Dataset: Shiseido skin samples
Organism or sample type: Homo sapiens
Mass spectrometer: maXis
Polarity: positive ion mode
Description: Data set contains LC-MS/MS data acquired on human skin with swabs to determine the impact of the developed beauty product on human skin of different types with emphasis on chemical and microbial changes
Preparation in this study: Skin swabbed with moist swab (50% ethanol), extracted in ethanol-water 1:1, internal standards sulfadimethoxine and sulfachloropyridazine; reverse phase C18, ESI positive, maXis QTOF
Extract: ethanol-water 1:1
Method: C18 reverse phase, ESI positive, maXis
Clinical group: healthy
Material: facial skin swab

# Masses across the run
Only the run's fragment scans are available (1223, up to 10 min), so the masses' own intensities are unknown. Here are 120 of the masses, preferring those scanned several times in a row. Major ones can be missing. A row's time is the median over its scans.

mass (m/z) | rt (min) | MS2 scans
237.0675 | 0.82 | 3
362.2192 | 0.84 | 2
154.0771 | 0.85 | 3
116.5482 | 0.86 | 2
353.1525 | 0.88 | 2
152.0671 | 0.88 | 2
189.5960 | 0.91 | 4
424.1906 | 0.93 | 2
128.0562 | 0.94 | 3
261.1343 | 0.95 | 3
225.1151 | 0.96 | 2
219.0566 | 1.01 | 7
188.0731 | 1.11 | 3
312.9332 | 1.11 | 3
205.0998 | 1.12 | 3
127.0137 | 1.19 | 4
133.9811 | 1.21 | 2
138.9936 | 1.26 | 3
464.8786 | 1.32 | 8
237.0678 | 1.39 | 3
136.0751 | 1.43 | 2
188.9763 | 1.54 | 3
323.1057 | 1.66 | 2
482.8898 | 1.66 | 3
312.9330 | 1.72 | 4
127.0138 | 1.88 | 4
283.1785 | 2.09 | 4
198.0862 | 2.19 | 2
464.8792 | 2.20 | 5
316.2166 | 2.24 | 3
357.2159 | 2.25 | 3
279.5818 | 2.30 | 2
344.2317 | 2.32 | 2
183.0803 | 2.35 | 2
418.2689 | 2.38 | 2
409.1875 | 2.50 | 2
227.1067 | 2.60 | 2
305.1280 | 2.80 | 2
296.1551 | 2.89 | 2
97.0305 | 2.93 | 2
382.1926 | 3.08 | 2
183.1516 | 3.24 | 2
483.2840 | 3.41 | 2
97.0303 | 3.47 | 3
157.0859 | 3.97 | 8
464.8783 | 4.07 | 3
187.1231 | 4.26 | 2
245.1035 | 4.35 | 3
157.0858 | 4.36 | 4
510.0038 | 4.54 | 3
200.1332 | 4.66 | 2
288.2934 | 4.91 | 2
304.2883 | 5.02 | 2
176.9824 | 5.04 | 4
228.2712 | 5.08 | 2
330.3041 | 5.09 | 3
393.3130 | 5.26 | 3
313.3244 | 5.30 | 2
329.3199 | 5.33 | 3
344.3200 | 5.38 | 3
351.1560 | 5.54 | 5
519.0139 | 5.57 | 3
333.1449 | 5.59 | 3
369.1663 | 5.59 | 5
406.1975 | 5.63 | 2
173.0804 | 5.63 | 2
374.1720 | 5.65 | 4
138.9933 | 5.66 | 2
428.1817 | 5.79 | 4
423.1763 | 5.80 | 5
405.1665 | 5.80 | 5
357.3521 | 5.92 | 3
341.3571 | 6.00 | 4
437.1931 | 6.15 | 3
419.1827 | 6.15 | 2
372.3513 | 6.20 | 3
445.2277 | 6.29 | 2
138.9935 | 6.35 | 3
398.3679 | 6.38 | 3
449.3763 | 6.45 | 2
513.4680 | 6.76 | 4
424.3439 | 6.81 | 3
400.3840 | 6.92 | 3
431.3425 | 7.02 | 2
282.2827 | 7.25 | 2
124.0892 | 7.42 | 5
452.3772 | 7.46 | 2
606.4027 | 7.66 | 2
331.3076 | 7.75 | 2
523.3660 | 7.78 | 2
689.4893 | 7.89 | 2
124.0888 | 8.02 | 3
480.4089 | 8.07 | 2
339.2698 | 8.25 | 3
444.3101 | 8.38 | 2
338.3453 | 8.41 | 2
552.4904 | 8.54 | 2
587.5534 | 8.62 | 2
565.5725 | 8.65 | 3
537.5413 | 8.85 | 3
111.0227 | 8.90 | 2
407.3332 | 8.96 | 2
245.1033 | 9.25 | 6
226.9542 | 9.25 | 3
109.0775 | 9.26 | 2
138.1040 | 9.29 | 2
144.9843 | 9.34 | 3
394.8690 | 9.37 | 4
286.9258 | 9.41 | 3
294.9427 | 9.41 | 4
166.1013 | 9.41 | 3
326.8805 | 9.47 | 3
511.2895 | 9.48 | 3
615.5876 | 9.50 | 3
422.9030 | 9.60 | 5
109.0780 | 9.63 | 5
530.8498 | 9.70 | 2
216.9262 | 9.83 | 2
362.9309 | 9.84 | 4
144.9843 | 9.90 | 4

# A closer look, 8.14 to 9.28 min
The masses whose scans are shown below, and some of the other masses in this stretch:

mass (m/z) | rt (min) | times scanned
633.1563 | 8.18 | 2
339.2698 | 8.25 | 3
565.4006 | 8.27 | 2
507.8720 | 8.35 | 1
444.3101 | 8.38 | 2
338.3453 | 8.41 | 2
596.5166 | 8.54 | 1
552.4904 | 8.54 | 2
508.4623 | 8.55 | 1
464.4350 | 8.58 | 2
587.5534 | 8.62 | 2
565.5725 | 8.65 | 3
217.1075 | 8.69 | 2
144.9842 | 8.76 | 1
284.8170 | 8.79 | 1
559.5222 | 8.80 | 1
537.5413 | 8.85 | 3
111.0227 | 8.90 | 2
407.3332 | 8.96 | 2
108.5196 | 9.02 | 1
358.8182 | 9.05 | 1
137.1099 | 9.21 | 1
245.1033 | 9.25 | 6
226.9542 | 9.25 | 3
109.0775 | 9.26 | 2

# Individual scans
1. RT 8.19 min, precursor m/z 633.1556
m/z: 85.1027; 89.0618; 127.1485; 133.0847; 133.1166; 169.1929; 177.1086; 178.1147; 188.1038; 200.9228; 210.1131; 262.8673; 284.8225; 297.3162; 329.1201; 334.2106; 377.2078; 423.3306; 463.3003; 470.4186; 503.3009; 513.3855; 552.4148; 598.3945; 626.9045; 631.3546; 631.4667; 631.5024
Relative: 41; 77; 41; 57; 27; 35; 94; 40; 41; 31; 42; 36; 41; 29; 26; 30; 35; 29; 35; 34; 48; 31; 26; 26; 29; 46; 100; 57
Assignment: Unknown.

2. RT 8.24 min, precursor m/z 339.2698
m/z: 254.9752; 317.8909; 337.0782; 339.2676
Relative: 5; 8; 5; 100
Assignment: Ion formula probably C22H36NaO+. This ion alone may not settle the call.

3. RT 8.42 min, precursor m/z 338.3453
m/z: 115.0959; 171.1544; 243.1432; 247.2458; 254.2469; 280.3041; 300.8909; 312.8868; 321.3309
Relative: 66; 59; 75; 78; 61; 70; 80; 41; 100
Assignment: Ion formula probably C22H44NO+. A better scan would help confirm this.

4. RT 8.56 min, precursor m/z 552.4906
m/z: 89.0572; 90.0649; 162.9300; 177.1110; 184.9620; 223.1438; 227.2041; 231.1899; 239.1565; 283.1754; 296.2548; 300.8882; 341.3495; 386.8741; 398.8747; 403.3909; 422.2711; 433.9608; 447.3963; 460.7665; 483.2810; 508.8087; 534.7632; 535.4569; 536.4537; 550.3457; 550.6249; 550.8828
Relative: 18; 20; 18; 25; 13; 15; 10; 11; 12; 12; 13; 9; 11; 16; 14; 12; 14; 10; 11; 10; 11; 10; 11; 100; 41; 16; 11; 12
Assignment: Composition C30H66NO7+; not identified further. A better scan would help confirm this.

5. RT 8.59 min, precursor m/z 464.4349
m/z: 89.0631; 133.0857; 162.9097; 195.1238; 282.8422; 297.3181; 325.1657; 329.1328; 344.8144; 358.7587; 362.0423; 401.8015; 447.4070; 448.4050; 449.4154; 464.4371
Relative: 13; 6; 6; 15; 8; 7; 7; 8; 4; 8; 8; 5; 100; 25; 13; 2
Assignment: Ion formula probably C26H58NO5+. A better scan would help confirm this.
Peak formulas, by exact mass:
  448.4050 C25H54NO5+ loss of CH4
  447.4070 C26H55O5+ loss of NH3
  195.1238 C8H19O5+

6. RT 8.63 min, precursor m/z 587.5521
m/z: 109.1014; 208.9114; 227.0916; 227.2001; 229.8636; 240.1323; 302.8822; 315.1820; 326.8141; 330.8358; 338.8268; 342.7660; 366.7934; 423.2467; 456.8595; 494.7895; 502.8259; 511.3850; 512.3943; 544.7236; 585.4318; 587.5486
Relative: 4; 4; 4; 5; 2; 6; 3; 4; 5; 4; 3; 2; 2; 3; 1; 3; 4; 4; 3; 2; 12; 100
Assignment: Composition C36H72N2NaO2+; not identified further. This ion alone may not settle the call.

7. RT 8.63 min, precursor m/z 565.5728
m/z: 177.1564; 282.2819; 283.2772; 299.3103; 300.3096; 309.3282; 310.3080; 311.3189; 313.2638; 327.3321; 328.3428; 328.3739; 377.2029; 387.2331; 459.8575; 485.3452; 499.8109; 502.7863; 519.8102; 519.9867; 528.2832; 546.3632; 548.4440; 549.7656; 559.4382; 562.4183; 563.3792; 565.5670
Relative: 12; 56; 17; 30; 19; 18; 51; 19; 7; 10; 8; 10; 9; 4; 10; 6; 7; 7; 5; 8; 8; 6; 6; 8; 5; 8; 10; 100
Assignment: Composition C36H73N2O2+; not identified further. A better scan would help confirm this.

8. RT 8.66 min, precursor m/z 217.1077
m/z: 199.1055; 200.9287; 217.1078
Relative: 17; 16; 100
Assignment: Reads as inorganic or metal-containing ion. A better scan would help confirm this.

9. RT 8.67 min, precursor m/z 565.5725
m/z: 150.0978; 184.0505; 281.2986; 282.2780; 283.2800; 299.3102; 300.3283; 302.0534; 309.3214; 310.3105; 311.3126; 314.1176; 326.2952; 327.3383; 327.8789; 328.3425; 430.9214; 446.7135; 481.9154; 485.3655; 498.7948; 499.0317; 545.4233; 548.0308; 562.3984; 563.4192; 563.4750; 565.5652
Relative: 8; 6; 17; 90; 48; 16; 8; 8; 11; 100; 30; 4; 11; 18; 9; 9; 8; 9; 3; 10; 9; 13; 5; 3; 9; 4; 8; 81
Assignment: [M+H]+ of C36H72N2O2; a weak lead is N-[2-(hexadecanoylamino)ethyl]octadecanamide, CCCCCCCCCCCCCCCCCC(=O)NCCNC(=O)CCCCCCCCCCCCCCC or something close to it. A better scan would help confirm this.
Peak formulas, by exact mass:
  565.5652 C36H73N2O2+ (precursor)
  327.3383 C20H43N2O+
  310.3105 C20H40NO+
  300.3283 C19H42NO+
  282.2780 C18H36NO+
  281.2986 C18H37N2+

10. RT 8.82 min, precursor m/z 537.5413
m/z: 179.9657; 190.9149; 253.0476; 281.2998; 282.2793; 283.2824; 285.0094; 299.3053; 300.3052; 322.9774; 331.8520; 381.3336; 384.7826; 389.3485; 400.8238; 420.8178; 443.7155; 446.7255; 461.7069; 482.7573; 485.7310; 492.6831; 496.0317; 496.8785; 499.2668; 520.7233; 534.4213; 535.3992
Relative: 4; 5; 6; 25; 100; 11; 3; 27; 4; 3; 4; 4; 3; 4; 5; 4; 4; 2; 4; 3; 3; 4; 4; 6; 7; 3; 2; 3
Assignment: [M+H]+ of C34H68N2O2; a weak lead is N-[2-(hexadecanoylamino)ethyl]hexadecanamide, CCCCCCCCCCCCCCCC(=O)NCCNC(=O)CCCCCCCCCCCCCCC or something close to it. Likely class: Fatty Acyls.
Peak formulas, by exact mass:
  299.3053 C18H39N2O+
  282.2793 C18H36NO+

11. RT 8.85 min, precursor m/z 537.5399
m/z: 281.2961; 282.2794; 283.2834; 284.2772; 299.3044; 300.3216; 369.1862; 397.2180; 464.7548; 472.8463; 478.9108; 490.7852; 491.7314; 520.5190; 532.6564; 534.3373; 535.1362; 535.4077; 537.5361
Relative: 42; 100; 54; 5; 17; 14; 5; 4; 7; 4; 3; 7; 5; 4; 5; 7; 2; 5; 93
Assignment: [M+H]+ of C34H68N2O2; a weak lead is N-[2-(hexadecanoylamino)ethyl]hexadecanamide, CCCCCCCCCCCCCCCC(=O)NCCNC(=O)CCCCCCCCCCCCCCC or something close to it. A better scan would help confirm this.
Peak formulas, by exact mass:
  537.5361 C34H69N2O2+ (precursor)
  299.3044 C18H39N2O+
  282.2794 C18H36NO+
  281.2961 C18H37N2+

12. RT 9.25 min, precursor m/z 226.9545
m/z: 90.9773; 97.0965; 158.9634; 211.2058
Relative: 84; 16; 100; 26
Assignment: Reads as salt cluster ion. A better scan would help confirm this.

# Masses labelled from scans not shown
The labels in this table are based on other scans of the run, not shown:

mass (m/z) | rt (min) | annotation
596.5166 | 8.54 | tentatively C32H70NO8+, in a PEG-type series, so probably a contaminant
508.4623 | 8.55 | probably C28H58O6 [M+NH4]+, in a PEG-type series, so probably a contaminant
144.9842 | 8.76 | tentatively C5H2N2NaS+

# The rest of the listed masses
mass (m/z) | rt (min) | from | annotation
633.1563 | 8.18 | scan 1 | unknown
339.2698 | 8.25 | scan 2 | tentatively C22H36NaO+
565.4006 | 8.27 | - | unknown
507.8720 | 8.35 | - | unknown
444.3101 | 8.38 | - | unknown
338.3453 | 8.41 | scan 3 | tentatively C22H44NO+
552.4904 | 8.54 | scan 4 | probably C30H66NO7+, in a PEG-type series, so probably a contaminant
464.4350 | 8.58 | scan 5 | tentatively C26H58NO5+, in a PEG-type series, so probably a contaminant
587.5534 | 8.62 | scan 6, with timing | probably [M+Na]+ of the molecule that gives 565.5725 (tentatively N-[2-(hexadecanoylamino)ethyl]octadecanamide or an isomer), usually a lab contaminant
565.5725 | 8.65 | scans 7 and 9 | tentatively N-[2-(hexadecanoylamino)ethyl]octadecanamide or an isomer, C36H72N2O2 [M+H]+, usually a lab contaminant
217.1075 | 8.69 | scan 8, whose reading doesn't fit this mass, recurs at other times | unknown (perhaps background, or a peak's tail)
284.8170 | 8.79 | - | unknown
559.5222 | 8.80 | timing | probably [M+Na]+ of the molecule that gives 537.5413 (tentatively N-[2-(hexadecanoylamino)ethyl]hexadecanamide or an isomer), usually a lab contaminant
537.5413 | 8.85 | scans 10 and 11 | tentatively N-[2-(hexadecanoylamino)ethyl]hexadecanamide or an isomer, C34H68N2O2 [M+H]+, usually a lab contaminant
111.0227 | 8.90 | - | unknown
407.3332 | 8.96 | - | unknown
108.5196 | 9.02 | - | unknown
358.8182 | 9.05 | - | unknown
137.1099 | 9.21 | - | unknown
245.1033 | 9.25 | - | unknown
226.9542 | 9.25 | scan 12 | probably a salt cluster ion
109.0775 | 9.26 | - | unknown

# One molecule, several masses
- At 8.65 min, 2 masses probably come from one molecule, tentatively N-[2-(hexadecanoylamino)ethyl]octadecanamide or an isomer (C36H72N2O2), usually a lab contaminant: 565.5725 [M+H]+ and 587.5534 [M+Na]+.
- At 8.85 min, 2 masses probably come from one molecule, tentatively N-[2-(hexadecanoylamino)ethyl]hexadecanamide or an isomer (C34H68N2O2), usually a lab contaminant: 537.5413 [M+H]+ and 559.5222 [M+Na]+.